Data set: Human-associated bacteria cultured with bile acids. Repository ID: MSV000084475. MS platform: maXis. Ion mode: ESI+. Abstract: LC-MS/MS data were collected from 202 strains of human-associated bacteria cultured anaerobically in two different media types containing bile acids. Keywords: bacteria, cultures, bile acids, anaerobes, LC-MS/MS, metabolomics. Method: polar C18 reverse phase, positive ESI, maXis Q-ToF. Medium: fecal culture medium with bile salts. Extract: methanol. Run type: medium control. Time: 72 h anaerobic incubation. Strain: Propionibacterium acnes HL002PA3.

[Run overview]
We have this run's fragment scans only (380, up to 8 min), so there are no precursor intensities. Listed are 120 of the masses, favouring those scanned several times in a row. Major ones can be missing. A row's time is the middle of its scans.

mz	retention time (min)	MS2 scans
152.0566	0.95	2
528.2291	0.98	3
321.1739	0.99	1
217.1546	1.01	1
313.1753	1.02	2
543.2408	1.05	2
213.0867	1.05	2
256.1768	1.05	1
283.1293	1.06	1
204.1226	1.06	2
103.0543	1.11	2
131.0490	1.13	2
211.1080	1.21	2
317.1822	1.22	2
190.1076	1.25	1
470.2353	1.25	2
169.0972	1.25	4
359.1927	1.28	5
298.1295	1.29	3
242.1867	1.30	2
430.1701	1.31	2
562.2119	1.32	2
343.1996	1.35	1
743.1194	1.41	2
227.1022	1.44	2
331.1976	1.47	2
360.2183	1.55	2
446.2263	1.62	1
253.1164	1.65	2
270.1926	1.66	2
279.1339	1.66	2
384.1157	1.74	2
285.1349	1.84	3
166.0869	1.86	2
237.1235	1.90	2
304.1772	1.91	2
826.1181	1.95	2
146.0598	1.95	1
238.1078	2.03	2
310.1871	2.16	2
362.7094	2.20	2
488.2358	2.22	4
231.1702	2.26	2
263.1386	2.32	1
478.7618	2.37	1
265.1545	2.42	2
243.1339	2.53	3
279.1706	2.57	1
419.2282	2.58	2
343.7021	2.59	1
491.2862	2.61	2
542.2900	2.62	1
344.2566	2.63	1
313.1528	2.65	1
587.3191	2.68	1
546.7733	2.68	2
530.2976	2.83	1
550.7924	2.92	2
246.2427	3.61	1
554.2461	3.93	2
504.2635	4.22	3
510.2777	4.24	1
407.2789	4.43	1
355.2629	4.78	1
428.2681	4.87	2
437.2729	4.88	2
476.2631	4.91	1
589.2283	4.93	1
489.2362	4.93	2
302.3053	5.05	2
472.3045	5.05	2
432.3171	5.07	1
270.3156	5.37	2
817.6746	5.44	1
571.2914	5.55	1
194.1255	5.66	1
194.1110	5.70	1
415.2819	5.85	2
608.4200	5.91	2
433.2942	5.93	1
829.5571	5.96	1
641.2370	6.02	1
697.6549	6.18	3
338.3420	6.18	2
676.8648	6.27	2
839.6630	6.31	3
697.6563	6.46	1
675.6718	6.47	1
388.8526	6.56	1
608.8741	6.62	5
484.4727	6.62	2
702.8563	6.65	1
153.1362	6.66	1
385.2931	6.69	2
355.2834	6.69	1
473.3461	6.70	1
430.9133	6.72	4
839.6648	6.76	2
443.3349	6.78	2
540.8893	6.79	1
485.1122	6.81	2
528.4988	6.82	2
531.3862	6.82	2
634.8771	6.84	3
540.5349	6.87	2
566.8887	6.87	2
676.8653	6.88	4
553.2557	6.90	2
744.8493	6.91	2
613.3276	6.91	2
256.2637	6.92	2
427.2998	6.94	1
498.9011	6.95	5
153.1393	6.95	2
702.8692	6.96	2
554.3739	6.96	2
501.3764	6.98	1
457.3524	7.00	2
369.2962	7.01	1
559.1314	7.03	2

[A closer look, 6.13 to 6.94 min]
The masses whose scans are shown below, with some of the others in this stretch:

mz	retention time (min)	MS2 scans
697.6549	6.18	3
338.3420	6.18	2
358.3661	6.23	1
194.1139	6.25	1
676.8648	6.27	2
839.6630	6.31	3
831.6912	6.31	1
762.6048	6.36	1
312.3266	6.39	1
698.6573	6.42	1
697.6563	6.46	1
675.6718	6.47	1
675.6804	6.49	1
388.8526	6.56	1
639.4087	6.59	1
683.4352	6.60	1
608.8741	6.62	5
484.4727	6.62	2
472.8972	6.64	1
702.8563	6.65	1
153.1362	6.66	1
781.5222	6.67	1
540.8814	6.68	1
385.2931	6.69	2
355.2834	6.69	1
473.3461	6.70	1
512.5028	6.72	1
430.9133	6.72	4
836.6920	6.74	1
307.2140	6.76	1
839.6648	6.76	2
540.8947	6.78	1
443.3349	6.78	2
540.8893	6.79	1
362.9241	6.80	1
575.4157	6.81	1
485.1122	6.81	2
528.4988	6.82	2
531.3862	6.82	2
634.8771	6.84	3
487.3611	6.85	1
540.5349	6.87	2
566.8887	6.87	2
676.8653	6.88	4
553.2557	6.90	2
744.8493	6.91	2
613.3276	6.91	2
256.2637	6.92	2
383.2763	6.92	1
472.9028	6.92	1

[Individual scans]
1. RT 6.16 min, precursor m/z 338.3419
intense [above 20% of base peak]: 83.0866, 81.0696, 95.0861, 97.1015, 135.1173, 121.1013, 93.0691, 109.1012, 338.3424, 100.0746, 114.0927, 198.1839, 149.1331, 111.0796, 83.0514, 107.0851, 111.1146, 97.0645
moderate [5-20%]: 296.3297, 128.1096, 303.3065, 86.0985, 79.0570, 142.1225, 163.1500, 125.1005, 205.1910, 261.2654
The ion is C22H44NO+. Confidence 1.00. Likely class: Fatty Acyls.
Annotated peaks:
  m/z 81.0696 C6H9+
  m/z 93.0691 C7H9+
  m/z 95.0861 C7H11+
  m/z 97.0645 C6H9O+
  m/z 97.1015 C7H13+
  m/z 107.0851 C8H11+
  m/z 109.1012 C8H13+
  m/z 111.0796 C7H11O+
  m/z 121.1013 C9H13+
  m/z 135.1173 C10H15+
  m/z 142.1225 C8H16NO+ (C14H28 lost)
  m/z 149.1331 C11H17+
  m/z 296.3297 C20H42N+ (C2H2O lost)
  m/z 338.3424 C22H44NO+ (precursor)

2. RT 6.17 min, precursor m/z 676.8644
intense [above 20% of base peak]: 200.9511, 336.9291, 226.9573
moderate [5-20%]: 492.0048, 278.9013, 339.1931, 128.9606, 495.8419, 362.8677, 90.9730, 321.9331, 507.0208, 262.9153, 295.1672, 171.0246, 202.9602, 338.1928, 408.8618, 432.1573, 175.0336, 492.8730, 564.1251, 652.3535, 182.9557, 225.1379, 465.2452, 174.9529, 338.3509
Reads as inorganic or metal-containing ion. Confidence 0.65.

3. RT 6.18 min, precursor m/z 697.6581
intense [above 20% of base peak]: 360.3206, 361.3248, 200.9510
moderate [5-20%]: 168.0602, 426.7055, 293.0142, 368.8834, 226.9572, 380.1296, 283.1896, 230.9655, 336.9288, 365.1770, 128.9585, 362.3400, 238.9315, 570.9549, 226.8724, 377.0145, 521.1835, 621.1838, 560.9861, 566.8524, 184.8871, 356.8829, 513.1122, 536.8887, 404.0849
The ion is C44H86N2NaO2+. A better scan would help confirm this.

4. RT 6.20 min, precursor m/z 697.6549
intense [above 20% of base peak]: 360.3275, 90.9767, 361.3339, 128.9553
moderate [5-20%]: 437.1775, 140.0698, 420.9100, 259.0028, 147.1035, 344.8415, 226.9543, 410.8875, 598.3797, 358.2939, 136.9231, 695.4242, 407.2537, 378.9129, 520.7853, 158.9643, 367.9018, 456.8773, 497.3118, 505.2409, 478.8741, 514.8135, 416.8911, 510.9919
Best ion formula, uncertain: C44H86N2NaO2+. A better scan would help confirm this. Confidence 0.87.
Annotated peaks:
  m/z 140.0698 C7H10NO2+
  m/z 147.1035 C10H13N+•
  m/z 360.3275 C24H42NO+
  m/z 361.3339 C24H43NO+•

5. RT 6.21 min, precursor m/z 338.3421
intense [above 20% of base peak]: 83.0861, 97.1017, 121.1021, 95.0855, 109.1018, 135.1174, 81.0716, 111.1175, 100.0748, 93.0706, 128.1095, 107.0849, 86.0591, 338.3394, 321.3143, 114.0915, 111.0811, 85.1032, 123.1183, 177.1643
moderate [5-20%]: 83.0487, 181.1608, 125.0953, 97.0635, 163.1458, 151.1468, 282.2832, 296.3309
C22H44NO+; most likely C22H43NO as [M+H]+. No structure assigned. Confidence 0.93. Likely class: Fatty Acyls.
Annotated peaks:
  m/z 83.0487 C5H7O+
  m/z 83.0861 C6H11+
  m/z 86.0591 C4H8NO+
  m/z 93.0706 C7H9+
  m/z 95.0855 C7H11+
  m/z 97.1017 C7H13+
  m/z 100.0748 C5H10NO+
  m/z 107.0849 C8H11+
  m/z 109.1018 C8H13+
  m/z 111.0811 C7H11O+
  m/z 111.1175 C8H15+
  m/z 114.0915 C6H12NO+
  m/z 121.1021 C9H13+
  m/z 125.0953 C8H13O+
  m/z 135.1174 C10H15+
  m/z 177.1643 C13H21+
  m/z 296.3309 C20H42N+ (C2H2O lost)
  m/z 321.3143 C22H41O+ (NH3 lost)
  m/z 338.3394 C22H44NO+ (precursor)

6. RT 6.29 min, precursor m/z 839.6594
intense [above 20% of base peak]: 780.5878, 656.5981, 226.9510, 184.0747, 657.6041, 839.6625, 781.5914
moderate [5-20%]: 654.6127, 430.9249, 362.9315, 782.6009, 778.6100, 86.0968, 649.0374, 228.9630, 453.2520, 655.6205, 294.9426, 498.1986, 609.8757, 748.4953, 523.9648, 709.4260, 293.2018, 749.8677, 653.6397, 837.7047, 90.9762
A weak lead: SM 41:1;O3, C46H93N2O7P, [M+Na]+. Confidence 0.58.
Annotated peaks:
  m/z 86.0968 C5H12N+
  m/z 184.0747 C12H10NO+
  m/z 778.6100 C44H86NNaO6P+ (C2H7NO lost)
  m/z 780.5878 C43H84NNaO7P+ (C3H9N lost)
  m/z 782.6009 C43H86NNaO7P+ (C3H7N lost)
  m/z 839.6625 C46H93N2NaO7P+ (precursor)

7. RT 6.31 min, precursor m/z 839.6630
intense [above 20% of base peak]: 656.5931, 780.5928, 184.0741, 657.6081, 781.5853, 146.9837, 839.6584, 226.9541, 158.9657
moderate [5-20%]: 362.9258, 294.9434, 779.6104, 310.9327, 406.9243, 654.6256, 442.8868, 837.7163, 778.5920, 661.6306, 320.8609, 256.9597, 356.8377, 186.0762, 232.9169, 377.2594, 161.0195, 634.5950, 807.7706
Best ion formula, uncertain: C48H92N2O7P+.

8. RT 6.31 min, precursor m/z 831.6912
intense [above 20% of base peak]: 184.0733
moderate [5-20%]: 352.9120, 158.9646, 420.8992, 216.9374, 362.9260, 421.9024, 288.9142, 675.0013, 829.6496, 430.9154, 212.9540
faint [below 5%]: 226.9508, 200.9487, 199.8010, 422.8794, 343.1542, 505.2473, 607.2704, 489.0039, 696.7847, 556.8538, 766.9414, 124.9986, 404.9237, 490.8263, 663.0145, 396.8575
Best ion formula, uncertain: C47H96N2O7P+. A better scan would help confirm this. Confidence 0.72.
Annotated peaks:
  m/z 184.0733 C5H15NO4P+

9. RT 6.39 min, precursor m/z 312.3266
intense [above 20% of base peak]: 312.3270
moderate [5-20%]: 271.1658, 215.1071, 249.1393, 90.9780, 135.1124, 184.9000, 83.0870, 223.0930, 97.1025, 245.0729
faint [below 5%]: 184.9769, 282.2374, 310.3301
Best ion formula, uncertain: C20H42NO+. A better scan would help confirm this.

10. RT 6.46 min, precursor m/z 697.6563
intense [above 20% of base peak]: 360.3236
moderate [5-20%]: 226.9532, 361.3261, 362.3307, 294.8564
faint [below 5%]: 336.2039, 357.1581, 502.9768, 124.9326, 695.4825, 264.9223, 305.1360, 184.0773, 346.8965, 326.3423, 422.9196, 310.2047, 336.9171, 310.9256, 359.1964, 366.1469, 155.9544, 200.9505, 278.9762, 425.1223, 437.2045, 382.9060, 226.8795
The ion is C44H86N2NaO2+. A better scan would help confirm this. Confidence 0.92.
Annotated peaks:
  m/z 326.3423 C21H44NO+
  m/z 360.3236 C22H43NNaO+
  m/z 362.3307 C23H42N2O+•

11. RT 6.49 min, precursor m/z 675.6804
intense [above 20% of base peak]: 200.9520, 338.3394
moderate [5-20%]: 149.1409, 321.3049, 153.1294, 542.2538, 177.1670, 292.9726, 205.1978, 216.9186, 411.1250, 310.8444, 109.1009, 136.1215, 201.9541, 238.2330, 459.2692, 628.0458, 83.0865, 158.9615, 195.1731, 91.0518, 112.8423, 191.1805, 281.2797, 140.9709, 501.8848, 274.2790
Low-mass fragments fit 109.1009 C8H13+, 83.0865 C6H11+.

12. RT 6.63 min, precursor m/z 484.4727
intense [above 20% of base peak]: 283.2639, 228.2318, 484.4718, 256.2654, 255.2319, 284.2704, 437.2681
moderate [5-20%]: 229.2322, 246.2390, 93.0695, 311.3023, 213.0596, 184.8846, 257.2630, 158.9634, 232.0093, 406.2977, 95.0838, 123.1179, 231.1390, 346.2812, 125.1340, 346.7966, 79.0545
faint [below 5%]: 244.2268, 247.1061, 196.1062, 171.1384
Best ion formula, uncertain: C30H62NO3+. A better scan would help confirm this. Confidence 0.89.
Annotated peaks:
  m/z 79.0545 C6H7+
  m/z 93.0695 C7H9+
  m/z 171.1384 C10H19O2+
  m/z 228.2318 C14H30NO+
  m/z 244.2268 C14H30NO2+
  m/z 255.2319 C16H31O2+
  m/z 283.2639 C18H35O2+
  m/z 484.4718 C30H62NO3+ (precursor)

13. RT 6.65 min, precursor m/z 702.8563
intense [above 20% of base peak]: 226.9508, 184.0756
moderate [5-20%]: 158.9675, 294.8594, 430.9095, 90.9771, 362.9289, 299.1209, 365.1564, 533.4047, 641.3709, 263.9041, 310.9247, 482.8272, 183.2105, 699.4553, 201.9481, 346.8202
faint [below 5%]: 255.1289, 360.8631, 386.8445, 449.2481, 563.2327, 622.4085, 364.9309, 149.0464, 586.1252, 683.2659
Reads as salt cluster ion (C7H14O21P2Na9+). A better scan would help confirm this. Confidence 0.80.

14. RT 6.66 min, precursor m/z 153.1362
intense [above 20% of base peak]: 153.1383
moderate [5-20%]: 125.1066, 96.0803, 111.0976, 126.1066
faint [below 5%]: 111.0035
Low-mass fragments fit 125.1066 C7H13N2+.

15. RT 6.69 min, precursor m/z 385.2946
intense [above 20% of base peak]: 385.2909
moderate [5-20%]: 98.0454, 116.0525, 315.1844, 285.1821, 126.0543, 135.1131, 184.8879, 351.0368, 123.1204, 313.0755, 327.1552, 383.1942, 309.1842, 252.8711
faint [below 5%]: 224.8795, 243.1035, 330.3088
Reads as siloxane background ion. A better scan would help confirm this. Confidence 0.80.

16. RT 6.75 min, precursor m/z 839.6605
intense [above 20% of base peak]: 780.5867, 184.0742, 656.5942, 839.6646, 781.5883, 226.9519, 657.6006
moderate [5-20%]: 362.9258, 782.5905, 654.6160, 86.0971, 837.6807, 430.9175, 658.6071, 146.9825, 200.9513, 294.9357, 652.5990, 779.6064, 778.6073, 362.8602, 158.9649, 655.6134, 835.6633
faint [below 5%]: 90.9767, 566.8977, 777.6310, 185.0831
Best ion formula, uncertain: C46H93N2NaO7P+. Confidence 0.61.
Annotated peaks:
  m/z 86.0971 C5H12N+
  m/z 146.9825 C2H5NaO4P+
  m/z 778.6073 C44H86NNaO6P+ (C2H7NO lost)
  m/z 779.6064 C43H85N2NaO6P+ (C3H8O lost)
  m/z 780.5867 C43H84NNaO7P+ (C3H9N lost)
  m/z 839.6646 C46H93N2NaO7P+ (precursor)

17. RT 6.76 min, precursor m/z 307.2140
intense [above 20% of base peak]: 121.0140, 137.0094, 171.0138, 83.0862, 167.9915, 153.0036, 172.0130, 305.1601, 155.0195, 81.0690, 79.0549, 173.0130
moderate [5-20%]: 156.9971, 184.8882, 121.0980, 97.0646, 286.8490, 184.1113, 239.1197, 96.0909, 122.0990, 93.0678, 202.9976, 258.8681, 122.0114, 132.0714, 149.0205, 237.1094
Low-mass fragments fit 83.0862 C6H11+, 81.0690 C6H9+, 79.0549 C6H7+.

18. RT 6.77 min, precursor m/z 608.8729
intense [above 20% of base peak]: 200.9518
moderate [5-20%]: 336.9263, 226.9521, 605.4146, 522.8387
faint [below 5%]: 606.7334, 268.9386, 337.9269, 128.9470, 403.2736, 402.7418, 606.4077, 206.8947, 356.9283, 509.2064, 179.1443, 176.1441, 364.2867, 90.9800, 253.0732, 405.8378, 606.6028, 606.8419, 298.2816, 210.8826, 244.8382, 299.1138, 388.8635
Reads as inorganic or metal-containing ion. Confidence 0.80.

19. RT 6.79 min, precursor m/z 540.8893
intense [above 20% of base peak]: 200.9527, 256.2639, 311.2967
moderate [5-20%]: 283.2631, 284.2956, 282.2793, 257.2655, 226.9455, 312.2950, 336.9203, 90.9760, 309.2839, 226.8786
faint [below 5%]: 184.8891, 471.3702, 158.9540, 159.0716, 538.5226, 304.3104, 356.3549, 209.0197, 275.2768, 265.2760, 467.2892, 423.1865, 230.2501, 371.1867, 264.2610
Reads as inorganic or metal-containing ion. A better scan would help confirm this. Confidence 0.72.

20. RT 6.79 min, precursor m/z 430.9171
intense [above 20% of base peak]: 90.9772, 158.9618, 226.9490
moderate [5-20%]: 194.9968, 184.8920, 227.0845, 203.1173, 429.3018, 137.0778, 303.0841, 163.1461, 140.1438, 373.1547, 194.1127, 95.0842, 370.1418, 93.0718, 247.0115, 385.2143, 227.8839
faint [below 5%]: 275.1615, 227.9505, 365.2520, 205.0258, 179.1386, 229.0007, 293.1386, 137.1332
Reads as salt cluster ion. A better scan would help confirm this. Confidence 0.60.

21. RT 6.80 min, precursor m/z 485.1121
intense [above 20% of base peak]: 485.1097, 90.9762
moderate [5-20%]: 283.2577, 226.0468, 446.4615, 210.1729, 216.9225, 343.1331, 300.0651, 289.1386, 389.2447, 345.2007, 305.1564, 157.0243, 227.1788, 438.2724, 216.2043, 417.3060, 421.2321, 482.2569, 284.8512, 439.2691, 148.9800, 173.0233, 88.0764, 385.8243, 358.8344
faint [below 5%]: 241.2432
Best ion formula, uncertain: C23H21F3N2NaO3S+. This ion alone may not settle the call.

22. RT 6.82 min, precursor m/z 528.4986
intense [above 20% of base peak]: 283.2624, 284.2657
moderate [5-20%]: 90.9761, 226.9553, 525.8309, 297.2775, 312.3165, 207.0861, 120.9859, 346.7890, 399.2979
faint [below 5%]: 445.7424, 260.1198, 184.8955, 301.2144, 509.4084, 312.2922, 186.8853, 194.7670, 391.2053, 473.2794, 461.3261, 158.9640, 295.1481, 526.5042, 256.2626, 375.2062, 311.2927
Best ion formula, uncertain: C32H66NO4+. Confidence 0.80. Likely class: Fatty Acyls.
Annotated peaks:
  m/z 283.2624 C18H35O2+
  m/z 297.2775 C19H37O2+
Ranked candidates for C32H62O4 [M+NH4]+:
  5% 4-tetradecanoyloxybutyl tetradecanoate, CCCCCCCCCCCCCC(=O)OCCCCOC(=O)CCCCCCCCCCCCC
  4% ethyl 12-dodecanoyloxyoctadecanoate, CCCCCCCCCCCC(=O)OC(CCCCCC)CCCCCCCCCCC(=O)OCC
  3% diundecan-6-yl decanedioate, CCCCCC(CCCCC)OC(=O)CCCCCCCCC(=O)OC(CCCCC)CCCCC
  88% not listed

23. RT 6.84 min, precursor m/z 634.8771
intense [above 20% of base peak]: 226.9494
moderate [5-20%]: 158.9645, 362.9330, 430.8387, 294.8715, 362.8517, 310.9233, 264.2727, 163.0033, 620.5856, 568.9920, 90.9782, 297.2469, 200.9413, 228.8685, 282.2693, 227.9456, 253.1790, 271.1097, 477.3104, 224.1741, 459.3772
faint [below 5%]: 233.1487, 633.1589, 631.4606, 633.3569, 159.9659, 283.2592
Reads as salt cluster ion. A better scan would help confirm this. Confidence 0.78.

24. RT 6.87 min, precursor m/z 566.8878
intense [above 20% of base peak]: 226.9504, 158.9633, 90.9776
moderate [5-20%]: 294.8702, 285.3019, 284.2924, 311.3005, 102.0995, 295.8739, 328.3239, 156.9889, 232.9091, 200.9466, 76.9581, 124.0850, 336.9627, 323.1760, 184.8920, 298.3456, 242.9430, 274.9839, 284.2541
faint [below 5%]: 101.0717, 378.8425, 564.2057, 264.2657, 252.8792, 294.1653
Reads as salt cluster ion. Confidence 0.80.

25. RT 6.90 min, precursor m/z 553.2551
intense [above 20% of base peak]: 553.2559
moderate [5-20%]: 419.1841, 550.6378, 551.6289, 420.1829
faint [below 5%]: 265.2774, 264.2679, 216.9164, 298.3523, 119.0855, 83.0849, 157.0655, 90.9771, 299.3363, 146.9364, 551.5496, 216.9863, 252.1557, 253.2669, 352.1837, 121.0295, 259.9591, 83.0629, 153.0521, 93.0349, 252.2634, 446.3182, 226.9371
Low-mass fragments fit 119.0855 C9H11+, 83.0849 C6H11+.

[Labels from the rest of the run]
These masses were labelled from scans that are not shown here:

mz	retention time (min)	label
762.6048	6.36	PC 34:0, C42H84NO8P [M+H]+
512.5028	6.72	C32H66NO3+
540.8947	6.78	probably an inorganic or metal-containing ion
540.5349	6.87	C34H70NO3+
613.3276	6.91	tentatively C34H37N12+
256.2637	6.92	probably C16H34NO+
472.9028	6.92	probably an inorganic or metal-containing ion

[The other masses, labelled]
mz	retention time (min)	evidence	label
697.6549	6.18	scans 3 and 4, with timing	probably [2M+Na]+ of the molecule that gives 338.3420 (C22H43NO)
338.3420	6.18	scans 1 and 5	probably C22H43NO [M+H]+
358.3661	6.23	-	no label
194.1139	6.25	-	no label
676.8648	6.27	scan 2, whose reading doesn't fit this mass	no label
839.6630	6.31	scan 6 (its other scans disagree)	tentatively SM 41:1;O3, C46H93N2O7P [M+Na]+
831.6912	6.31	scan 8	tentatively C47H96N2O7P+
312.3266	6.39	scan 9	tentatively C20H42NO+
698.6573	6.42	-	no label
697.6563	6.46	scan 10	probably C44H86N2NaO2+
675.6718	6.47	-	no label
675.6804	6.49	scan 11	no label
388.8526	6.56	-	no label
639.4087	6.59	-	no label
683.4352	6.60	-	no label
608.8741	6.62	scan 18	probably an inorganic or metal-containing ion
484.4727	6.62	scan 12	tentatively C30H62NO3+
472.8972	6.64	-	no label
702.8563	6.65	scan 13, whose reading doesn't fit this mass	no label
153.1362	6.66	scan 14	no label
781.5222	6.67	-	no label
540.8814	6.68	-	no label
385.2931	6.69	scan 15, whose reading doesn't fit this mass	no label
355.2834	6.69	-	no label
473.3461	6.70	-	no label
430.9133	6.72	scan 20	probably a salt cluster ion
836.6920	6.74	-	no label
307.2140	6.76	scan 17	no label
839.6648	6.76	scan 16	tentatively C46H93N2NaO7P+
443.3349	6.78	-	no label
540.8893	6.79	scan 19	probably an inorganic or metal-containing ion
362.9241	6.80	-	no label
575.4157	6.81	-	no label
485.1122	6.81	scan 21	tentatively C23H21F3N2NaO3S+
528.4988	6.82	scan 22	tentatively C32H66NO4+
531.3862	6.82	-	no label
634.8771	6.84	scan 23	probably a salt cluster ion
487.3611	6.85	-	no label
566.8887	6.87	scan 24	probably a salt cluster ion
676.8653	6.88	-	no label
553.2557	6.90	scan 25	no label
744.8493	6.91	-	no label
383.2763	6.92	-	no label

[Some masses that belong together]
- At 6.18 min, 2 masses probably come from one molecule, C22H43NO: 338.3420 [M+H]+ and 697.6549 [2M+Na]+.